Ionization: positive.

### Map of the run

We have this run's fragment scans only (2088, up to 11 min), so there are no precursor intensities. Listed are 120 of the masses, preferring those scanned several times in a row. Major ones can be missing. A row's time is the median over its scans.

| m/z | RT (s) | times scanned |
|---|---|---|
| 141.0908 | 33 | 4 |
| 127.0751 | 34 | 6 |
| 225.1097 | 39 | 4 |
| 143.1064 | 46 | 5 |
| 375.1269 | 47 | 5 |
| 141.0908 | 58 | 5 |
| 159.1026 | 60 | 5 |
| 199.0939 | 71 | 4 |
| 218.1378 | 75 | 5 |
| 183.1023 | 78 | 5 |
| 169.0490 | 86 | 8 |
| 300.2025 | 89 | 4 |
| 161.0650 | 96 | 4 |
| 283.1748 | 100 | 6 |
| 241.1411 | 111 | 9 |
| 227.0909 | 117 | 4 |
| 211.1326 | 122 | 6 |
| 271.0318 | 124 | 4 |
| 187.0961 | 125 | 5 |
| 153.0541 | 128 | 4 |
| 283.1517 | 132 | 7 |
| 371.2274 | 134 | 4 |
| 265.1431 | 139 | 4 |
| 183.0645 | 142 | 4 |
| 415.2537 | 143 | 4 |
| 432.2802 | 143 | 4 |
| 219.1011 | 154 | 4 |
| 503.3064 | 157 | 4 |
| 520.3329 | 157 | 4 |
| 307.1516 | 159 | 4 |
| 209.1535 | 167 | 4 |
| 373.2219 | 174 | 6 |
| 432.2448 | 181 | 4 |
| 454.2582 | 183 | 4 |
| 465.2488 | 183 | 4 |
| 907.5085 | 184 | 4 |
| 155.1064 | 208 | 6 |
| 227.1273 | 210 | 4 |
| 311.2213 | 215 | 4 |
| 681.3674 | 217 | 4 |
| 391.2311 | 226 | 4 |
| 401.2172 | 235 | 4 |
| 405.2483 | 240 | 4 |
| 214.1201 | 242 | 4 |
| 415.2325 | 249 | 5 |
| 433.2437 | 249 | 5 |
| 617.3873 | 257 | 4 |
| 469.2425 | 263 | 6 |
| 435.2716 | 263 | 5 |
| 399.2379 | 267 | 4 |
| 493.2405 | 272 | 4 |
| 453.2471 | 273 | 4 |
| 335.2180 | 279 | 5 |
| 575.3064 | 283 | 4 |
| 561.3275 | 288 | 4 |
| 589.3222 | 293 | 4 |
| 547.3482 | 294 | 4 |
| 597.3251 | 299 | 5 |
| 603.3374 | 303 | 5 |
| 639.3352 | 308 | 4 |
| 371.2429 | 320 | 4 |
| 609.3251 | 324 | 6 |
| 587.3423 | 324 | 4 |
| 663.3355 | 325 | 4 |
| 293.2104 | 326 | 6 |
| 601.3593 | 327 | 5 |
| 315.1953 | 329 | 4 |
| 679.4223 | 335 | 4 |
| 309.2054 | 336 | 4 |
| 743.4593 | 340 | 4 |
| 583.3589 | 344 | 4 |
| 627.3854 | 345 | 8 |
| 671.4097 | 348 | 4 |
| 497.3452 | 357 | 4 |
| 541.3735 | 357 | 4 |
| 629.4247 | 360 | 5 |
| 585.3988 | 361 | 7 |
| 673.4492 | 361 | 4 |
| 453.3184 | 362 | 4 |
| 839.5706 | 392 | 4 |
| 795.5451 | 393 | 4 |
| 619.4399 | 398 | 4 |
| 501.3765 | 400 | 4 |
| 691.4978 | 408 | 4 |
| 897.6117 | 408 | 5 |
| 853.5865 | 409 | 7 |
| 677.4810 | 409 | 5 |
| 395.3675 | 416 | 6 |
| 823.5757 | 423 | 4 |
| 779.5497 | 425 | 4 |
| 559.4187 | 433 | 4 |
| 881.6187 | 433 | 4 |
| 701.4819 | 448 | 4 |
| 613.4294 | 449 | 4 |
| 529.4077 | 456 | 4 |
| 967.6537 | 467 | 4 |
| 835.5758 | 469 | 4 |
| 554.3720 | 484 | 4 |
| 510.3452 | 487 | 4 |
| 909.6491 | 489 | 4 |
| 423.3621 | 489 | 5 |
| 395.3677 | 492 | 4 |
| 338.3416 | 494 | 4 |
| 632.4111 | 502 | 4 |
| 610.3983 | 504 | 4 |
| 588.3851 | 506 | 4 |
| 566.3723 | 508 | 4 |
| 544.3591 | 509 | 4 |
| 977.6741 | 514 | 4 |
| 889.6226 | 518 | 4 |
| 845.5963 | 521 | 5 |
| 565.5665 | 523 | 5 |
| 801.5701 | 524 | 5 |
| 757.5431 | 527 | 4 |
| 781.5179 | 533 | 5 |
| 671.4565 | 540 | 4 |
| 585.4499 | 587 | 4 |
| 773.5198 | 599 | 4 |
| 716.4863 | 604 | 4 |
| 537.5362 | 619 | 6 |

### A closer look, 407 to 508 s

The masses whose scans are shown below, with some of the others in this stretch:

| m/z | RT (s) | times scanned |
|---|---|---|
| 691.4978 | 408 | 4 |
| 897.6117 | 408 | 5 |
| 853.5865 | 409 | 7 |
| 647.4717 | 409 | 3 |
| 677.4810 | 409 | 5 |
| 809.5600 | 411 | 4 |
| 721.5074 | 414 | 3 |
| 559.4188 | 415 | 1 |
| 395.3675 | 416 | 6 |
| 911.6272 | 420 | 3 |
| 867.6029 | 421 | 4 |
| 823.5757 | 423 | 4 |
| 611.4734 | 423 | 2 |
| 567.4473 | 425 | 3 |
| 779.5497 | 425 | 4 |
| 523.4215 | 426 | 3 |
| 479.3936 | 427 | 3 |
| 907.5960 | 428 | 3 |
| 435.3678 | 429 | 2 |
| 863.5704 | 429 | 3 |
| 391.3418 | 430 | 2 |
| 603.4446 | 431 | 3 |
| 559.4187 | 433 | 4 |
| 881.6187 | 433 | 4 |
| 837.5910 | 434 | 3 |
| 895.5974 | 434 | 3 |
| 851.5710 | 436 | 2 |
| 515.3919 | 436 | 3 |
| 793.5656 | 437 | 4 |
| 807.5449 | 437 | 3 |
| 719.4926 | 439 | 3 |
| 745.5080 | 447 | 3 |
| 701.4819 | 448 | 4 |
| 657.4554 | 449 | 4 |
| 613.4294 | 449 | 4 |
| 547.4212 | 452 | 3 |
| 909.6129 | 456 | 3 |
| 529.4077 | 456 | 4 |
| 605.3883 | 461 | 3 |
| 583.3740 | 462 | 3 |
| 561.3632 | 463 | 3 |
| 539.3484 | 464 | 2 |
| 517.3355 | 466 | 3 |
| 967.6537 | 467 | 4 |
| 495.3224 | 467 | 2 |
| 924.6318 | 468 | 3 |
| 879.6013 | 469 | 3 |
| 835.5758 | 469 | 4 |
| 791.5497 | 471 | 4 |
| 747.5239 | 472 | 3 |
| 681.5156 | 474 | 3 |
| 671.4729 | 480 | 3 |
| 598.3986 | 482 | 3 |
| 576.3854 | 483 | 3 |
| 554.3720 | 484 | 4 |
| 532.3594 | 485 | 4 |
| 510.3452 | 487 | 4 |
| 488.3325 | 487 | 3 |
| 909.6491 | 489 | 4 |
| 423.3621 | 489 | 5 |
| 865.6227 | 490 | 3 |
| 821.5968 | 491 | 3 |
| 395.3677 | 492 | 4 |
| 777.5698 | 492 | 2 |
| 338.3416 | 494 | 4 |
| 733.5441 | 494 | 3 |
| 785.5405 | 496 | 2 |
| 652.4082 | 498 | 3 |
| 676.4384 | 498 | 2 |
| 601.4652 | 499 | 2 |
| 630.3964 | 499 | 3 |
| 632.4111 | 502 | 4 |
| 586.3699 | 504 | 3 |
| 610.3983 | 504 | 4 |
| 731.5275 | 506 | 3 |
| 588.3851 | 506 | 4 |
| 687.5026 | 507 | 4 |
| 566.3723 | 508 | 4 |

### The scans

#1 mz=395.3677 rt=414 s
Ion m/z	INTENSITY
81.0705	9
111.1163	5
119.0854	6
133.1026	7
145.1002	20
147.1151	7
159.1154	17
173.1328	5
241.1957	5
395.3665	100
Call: Tentative composition C29H47+.

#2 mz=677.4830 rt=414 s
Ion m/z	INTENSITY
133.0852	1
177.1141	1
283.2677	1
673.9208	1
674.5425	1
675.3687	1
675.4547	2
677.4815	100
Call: Tentative composition C34H70NaO11+. This ion alone may not settle the call.

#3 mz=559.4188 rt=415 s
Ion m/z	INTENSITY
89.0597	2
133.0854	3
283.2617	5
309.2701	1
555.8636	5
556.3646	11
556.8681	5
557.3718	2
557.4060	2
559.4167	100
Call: By mass alone: 89.0597 C4H9O2+. Commonly read as 89.0597 (polyethylene glycol unit), though other structures fit. No confident formula. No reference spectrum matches.

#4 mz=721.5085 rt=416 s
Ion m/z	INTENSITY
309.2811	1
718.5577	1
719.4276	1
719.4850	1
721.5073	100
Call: Tentative composition C36H74NaO12+. This ion alone may not settle the call.

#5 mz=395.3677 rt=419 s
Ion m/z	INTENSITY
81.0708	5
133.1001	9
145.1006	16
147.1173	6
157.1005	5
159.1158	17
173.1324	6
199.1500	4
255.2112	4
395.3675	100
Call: Tentative composition C29H47+. Confidence 0.88. Class: Steroids and steroid derivatives.
Peak assignments: m/z 395.3675 C29H47+ precursor; m/z 255.2112 C19H27+; m/z 173.1324 C13H17+; m/z 159.1158 C12H15+; m/z 157.1005 C12H13+; m/z 147.1173 C11H15+; m/z 145.1006 C11H13+; m/z 133.1001 C10H13+
Structure candidates, most likely first: 19% Ikshusterol, CCC(CCC(C)C1CCC2C3C(O)C=C4CC(O)CCC4(C)C3CCC12C)C(C)C as [M+H-2H2O]+; 4% Stigmast-4-ene-3,6-diol, CCC(CCC(C)C1CCC2C3CC(O)C4=CC(O)CCC4(C)C3CCC12C)C(C)C as [M+H-2H2O]+; 4% CCC(CCC(C)C1CCC2C3C=CC4=CC=CCC4(C)C3CCC12C)C(C)C as [M+H]+; 73% other

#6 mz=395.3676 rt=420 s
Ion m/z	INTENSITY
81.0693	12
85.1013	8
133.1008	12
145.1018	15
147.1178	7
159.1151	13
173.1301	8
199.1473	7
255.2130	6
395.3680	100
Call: Tentative composition C29H47+. Confidence 0.88. Class: Steroids and steroid derivatives.
Peak assignments: m/z 395.3680 C29H47+ precursor; m/z 199.1473 C15H19+; m/z 145.1018 C11H13+; m/z 133.1008 C10H13+; m/z 85.1013 C6H13+; m/z 81.0693 C6H9+
Structure candidates, most likely first: 19% Ikshusterol, CCC(CCC(C)C1CCC2C3C(O)C=C4CC(O)CCC4(C)C3CCC12C)C(C)C as [M+H-2H2O]+; 4% Stigmast-4-ene-3,6-diol, CCC(CCC(C)C1CCC2C3CC(O)C4=CC(O)CCC4(C)C3CCC12C)C(C)C as [M+H-2H2O]+; 4% CCC(CCC(C)C1CCC2C3C=CC4=CC=CCC4(C)C3CCC12C)C(C)C as [M+H]+; 73% other

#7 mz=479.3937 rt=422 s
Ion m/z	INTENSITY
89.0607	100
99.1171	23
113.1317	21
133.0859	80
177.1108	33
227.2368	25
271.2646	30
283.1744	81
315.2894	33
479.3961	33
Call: Likely formula C26H54O7 ([M+H]+, ion C26H55O7+). This scan alone may not settle the call. Confidence 0.74.
Peak assignments: m/z 479.3961 C26H55O7+ precursor; m/z 315.2894 C19H39O3+; m/z 283.1744 C12H27O7+; m/z 227.2368 C15H31O+; m/z 113.1317 C8H17+; m/z 99.1171 C7H15+
Structure candidates for C26H54O7 [M+H]+, most likely first: 28% 3,6,9,12,15,18-Hexaoxadotriacontan-1-ol, CCCCCCCCCCCCCCOCCOCCOCCOCCOCCOCCO; 3% CCCCCCCCCCOCCOCCOCCOCCOCCOCCCCCCO; 69% other

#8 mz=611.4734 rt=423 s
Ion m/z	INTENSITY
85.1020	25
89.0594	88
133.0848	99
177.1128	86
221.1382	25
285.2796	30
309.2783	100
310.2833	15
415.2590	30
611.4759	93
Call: By mass alone: 89.0594 C4H9O2+. Commonly read as 89.0594 (polyethylene glycol unit), though other structures fit. No confident formula. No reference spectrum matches.

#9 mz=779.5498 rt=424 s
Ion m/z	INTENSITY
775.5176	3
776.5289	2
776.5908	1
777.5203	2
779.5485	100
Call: Tentative composition C39H80NaO13+. This ion alone may not settle the call.

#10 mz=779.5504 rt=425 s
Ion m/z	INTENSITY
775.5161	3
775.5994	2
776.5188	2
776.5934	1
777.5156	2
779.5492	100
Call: Tentative composition C39H80NaO13+. This ion alone may not settle the call.

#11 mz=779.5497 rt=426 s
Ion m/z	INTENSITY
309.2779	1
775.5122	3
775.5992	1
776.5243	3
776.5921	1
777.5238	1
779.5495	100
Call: Tentative composition C39H80NaO13+. This ion alone may not settle the call.

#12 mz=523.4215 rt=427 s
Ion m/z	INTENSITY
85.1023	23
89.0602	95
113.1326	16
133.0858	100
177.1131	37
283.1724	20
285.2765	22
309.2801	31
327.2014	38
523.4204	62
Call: Likely formula C28H58O8 ([M+H]+, ion C28H59O8+). This scan alone may not settle the call. Confidence 0.74.
Peak assignments: m/z 523.4204 C28H59O8+ precursor; m/z 327.2014 C14H31O8+; m/z 113.1326 C8H17+
Structure candidates for C28H58O8 [M+H]+, most likely first: 28% CCCCCCCCCCCCCCOCCOCCOCCOCCOCCOCCOCCO; 72% other

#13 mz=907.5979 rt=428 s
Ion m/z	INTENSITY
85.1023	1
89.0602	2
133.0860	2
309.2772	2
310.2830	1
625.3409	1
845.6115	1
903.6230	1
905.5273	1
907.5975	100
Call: By mass alone: 133.0860 C6H13O3+, 89.0602 C4H9O2+. Commonly read as 133.0860 (polyethylene glycol unit), 89.0602 (polyethylene glycol unit), though other structures fit. No confident formula. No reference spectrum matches.

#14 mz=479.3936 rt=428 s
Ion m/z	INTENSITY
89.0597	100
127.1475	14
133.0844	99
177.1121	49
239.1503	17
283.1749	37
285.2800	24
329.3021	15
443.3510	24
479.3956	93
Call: Likely formula C26H54O7 ([M+H]+, ion C26H55O7+). This scan alone may not settle the call. Confidence 0.75.
Peak assignments: m/z 479.3956 C26H55O7+ precursor; m/z 283.1749 C12H27O7+; m/z 127.1475 C9H19+
Structure candidates for C26H54O7 [M+H]+, most likely first: 18% 3,6,9,12,15,18-Hexaoxadotriacontan-1-ol, CCCCCCCCCCCCCCOCCOCCOCCOCCOCCOCCO; 3% CCCCCCCCCCOCCOCCOCCOCCOCCOCCCCCCO; 79% other

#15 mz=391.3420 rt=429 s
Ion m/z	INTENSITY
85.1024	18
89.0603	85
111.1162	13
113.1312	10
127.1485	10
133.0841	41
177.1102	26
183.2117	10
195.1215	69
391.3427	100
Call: Likely formula C22H46O5 ([M+H]+, ion C22H47O5+). This scan alone may not settle the call. Confidence 0.76.
Peak assignments: m/z 391.3427 C22H47O5+ precursor; m/z 195.1215 C8H19O5+; m/z 127.1485 C9H19+; m/z 111.1162 C8H15+
Structure candidates for C22H46O5 [M+H]+, most likely first: 28% 2-[2-[2-(2-tetradecoxyethoxy)ethoxy]ethoxy]ethanol, CCCCCCCCCCCCCCOCCOCCOCCOCCO; 5% 1-[2-[2-[2-(2-heptoxyethoxy)ethoxy]ethoxy]ethoxy]heptane, CCCCCCCOCCOCCOCCOCCOCCCCCCC; 4% 1-[2-[2-[2-(2-hexoxyethoxy)ethoxy]ethoxy]ethoxy]octane, CCCCCCCCOCCOCCOCCOCCOCCCCCC; 4% 2-[2-[2-(2-tetradecan-6-yloxyethoxy)ethoxy]ethoxy]ethanol, CCCCCCCCC(CCCCC)OCCOCCOCCOCCO; 59% other

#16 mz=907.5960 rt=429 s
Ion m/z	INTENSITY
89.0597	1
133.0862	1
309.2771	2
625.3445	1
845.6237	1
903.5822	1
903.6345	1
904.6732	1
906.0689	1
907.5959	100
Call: By mass alone: 133.0862 C6H13O3+, 89.0597 C4H9O2+. Commonly read as 133.0862 (polyethylene glycol unit), 89.0597 (polyethylene glycol unit), though other structures fit. No confident formula. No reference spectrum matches.

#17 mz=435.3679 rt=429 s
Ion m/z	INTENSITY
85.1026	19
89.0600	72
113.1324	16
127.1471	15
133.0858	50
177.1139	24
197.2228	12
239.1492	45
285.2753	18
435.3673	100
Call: Likely formula C24H50O6 ([M+H]+, ion C24H51O6+). This scan alone may not settle the call. Confidence 0.73.
Peak assignments: m/z 435.3673 C24H51O6+ precursor; m/z 239.1492 C10H23O6+; m/z 127.1471 C9H19+; m/z 113.1324 C8H17+
Structure candidates for C24H50O6 [M+H]+, most likely first: 34% CCCCCCCCCCCCCCOCCOCCOCCOCCOCCO; 17% CCCCCCCCOCCOCCOCCOCCOCCOCCCCCC; 4% CCCCCCCCCCOCCOCCOCCOCCOCCOCCCC; 4% CCCCCCCOCCOCCOCCOCCOCCOCCCCCCC; 41% other

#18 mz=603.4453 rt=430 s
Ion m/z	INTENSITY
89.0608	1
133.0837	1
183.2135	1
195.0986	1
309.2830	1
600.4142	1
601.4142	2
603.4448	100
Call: Tentative composition C31H64NaO9+. This ion alone may not settle the call.

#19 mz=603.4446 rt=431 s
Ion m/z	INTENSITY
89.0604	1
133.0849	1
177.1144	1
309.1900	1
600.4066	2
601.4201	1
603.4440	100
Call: Tentative composition C31H64NaO9+. This ion alone may not settle the call.

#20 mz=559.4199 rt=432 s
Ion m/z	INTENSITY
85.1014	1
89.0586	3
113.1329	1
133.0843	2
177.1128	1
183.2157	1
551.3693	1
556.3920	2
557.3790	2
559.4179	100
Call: Tentative composition C29H60NaO8+. This scan alone may not settle the call.

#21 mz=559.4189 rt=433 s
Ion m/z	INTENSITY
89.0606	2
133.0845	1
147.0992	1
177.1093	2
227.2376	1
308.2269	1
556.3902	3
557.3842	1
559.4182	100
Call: Tentative composition C29H60NaO8+. This scan alone may not settle the call.

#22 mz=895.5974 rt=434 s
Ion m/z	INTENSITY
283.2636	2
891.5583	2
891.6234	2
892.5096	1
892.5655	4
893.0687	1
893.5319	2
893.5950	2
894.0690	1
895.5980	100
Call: Tentative composition C44H88NaO16+. This ion alone may not settle the call.

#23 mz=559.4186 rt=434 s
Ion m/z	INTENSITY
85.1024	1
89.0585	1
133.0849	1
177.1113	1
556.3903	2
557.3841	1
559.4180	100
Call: Tentative composition C29H60NaO8+. This scan alone may not settle the call.

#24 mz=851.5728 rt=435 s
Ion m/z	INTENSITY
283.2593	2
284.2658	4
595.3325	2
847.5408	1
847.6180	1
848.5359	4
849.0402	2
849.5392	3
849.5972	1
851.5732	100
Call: Tentative composition C42H84NaO15+. This ion alone may not settle the call.

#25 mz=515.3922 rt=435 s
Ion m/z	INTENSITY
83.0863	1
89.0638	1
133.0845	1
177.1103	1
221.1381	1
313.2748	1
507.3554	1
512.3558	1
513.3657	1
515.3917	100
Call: Tentative composition C27H56NaO7+. This scan alone may not settle the call.

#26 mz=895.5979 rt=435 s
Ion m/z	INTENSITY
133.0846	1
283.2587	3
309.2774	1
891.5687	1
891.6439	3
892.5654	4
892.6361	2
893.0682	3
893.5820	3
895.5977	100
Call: Tentative composition C44H88NaO16+. This ion alone may not settle the call.

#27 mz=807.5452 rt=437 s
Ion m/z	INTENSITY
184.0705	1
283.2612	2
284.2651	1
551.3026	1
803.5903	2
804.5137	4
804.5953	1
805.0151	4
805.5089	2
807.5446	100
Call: Tentative composition C40H80NaO14+. This ion alone may not settle the call.

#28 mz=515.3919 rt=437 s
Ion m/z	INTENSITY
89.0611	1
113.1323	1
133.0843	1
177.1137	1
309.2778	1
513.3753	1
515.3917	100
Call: Tentative composition C27H56NaO7+. This scan alone may not settle the call.

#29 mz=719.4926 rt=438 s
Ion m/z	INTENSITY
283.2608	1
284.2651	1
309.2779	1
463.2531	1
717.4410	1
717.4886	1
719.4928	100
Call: Tentative composition C36H72NaO12+. This scan alone may not settle the call.

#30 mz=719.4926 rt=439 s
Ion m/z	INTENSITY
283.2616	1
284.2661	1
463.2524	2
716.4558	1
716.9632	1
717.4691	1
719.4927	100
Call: Tentative composition C36H72NaO12+. This scan alone may not settle the call.

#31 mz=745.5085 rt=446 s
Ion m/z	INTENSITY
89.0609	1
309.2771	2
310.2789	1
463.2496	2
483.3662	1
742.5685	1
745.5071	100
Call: Tentative composition C38H74NaO12+. Confidence 0.63.
Peak assignments: m/z 745.5071 C38H74NaO12+ precursor; m/z 463.2496 C20H40NaO10+
Structure candidates for C38H74O12 [M+Na]+, most likely first: 22% CCCCCCCCC=CCCCCCCCC(=O)OCCOCCOCCOCCOCCOCCOCCOCCOCCOCCO (in silico); 78% other

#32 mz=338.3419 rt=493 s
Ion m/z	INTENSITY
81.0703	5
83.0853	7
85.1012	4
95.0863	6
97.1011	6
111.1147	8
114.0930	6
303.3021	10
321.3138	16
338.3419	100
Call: The ion is C22H44NO+. This scan alone may not settle the call.

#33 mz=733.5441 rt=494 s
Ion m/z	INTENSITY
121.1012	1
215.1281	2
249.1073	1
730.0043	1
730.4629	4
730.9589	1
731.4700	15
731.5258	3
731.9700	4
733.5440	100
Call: Tentative composition C38H78NaO11+. This ion alone may not settle the call.

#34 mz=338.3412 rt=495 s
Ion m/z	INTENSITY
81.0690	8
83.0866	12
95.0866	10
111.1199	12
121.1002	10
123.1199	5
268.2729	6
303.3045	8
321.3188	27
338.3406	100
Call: The ion is C22H44NO+.

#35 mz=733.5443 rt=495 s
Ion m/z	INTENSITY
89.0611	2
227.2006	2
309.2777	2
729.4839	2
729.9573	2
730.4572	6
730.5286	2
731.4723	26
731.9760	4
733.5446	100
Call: Tentative composition C38H78NaO11+. This ion alone may not settle the call.

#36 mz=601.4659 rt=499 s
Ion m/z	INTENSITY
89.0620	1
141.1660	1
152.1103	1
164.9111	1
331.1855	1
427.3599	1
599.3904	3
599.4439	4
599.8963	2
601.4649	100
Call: Tentative composition C32H66NaO8+. This ion alone may not settle the call.

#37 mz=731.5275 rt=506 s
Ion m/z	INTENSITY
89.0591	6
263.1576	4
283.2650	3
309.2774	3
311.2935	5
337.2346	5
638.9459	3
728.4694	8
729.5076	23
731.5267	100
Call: By mass alone: 89.0591 C4H9O2+. Commonly read as 89.0591 (polyethylene glycol unit), though other structures fit. No confident formula. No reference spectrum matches.

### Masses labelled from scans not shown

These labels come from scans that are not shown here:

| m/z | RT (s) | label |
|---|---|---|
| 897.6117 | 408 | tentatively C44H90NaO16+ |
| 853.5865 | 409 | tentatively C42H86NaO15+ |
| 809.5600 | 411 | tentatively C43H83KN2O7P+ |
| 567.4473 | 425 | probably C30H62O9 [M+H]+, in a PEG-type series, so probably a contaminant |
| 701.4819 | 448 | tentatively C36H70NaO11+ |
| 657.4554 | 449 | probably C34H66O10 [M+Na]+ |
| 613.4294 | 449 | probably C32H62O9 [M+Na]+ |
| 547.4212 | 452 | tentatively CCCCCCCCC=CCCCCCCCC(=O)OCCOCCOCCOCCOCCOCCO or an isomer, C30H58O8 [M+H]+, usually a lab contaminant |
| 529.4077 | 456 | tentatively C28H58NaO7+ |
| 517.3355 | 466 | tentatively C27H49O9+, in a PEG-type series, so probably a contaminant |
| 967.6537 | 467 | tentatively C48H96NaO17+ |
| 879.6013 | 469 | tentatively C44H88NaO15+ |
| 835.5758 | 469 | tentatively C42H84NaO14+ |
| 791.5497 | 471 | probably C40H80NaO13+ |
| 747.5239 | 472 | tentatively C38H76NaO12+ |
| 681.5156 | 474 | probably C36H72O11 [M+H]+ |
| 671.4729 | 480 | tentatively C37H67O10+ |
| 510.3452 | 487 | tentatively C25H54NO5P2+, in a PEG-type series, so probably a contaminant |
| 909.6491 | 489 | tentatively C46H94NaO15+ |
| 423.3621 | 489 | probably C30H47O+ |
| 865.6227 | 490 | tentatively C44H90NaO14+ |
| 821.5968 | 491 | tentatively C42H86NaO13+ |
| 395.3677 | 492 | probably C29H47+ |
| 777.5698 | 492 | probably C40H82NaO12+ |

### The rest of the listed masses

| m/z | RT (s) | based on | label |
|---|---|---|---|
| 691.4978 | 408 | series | probably an ethoxylated polymer, in a series 44.026 Da apart in neutral mass |
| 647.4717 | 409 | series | probably an ethoxylated polymer, in a series 44.026 Da apart in neutral mass |
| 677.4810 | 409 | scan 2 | tentatively C34H70NaO11+ |
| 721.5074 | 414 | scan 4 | tentatively C36H74NaO12+ |
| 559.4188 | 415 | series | probably an ethoxylated polymer, in a series 44.026 Da apart in neutral mass |
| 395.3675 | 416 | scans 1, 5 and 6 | tentatively C29H47+ |
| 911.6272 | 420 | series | probably an ethoxylated polymer, in a series 44.026 Da apart in neutral mass |
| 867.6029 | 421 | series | probably an ethoxylated polymer, in a series 44.026 Da apart in neutral mass |
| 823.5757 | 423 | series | probably an ethoxylated polymer, in a series 44.026 Da apart in neutral mass |
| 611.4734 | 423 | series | probably an ethoxylated polymer, in a series 44.026 Da apart in neutral mass |
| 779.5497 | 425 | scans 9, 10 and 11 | tentatively C39H80NaO13+, in a PEG-type series, so probably a contaminant |
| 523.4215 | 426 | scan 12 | probably C28H58O8 [M+H]+, in a PEG-type series, so probably a contaminant |
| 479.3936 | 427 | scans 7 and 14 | probably C26H54O7 [M+H]+, in a PEG-type series, so probably a contaminant |
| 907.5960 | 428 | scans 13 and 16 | no label |
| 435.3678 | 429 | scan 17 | probably C24H50O6 [M+H]+, in a PEG-type series, so probably a contaminant |
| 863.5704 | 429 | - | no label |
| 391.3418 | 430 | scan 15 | probably C22H46O5 [M+H]+, in a PEG-type series, so probably a contaminant |
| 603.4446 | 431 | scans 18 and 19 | tentatively C31H64NaO9+, in a PEG-type series, so probably a contaminant |
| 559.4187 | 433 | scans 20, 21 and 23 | tentatively C29H60NaO8+, in a PEG-type series, so probably a contaminant |
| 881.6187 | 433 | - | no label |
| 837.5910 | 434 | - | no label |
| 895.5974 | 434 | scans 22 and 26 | tentatively C44H88NaO16+ |
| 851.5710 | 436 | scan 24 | tentatively C42H84NaO15+ |
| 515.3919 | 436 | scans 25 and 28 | tentatively C27H56NaO7+, in a PEG-type series, so probably a contaminant |
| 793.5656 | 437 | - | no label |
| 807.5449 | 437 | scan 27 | tentatively C40H80NaO14+ |
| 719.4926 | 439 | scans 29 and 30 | tentatively C36H72NaO12+ |
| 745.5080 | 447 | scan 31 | tentatively C38H74NaO12+ |
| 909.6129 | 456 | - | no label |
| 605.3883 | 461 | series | probably an ethoxylated polymer, in a series 44.026 Da apart in neutral mass |
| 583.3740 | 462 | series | probably an ethoxylated polymer, in a series 44.026 Da apart in neutral mass |
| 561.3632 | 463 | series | probably an ethoxylated polymer, in a series 44.026 Da apart in neutral mass |
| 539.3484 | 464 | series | probably an ethoxylated polymer, in a series 44.026 Da apart in neutral mass |
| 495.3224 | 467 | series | probably an ethoxylated polymer, in a series 44.026 Da apart in neutral mass |
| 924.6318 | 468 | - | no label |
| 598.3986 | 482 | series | probably an ethoxylated polymer, in a series 44.026 Da apart in neutral mass |
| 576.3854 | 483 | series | probably an ethoxylated polymer, in a series 44.026 Da apart in neutral mass |
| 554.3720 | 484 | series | probably an ethoxylated polymer, in a series 44.026 Da apart in neutral mass |
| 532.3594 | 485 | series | probably an ethoxylated polymer, in a series 44.026 Da apart in neutral mass |
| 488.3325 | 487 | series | probably an ethoxylated polymer, in a series 44.026 Da apart in neutral mass |
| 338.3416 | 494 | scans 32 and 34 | probably C22H44NO+ |
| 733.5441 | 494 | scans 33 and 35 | tentatively C38H78NaO11+ |
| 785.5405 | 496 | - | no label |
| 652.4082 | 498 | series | probably an ethoxylated polymer, in a series 44.026 Da apart in neutral mass |
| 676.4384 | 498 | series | probably an ethoxylated polymer, in a series 44.026 Da apart in neutral mass |
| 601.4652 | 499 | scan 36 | tentatively C32H66NaO8+ |
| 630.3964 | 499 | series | probably an ethoxylated polymer, in a series 44.026 Da apart in neutral mass |
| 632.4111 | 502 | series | probably an ethoxylated polymer, in a series 44.026 Da apart in neutral mass |
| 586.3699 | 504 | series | probably an ethoxylated polymer, in a series 44.026 Da apart in neutral mass |
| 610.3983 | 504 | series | probably an ethoxylated polymer, in a series 44.026 Da apart in neutral mass |
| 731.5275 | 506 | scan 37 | no label |
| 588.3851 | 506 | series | probably an ethoxylated polymer, in a series 44.026 Da apart in neutral mass |
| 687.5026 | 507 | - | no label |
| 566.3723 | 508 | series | probably an ethoxylated polymer, in a series 44.026 Da apart in neutral mass |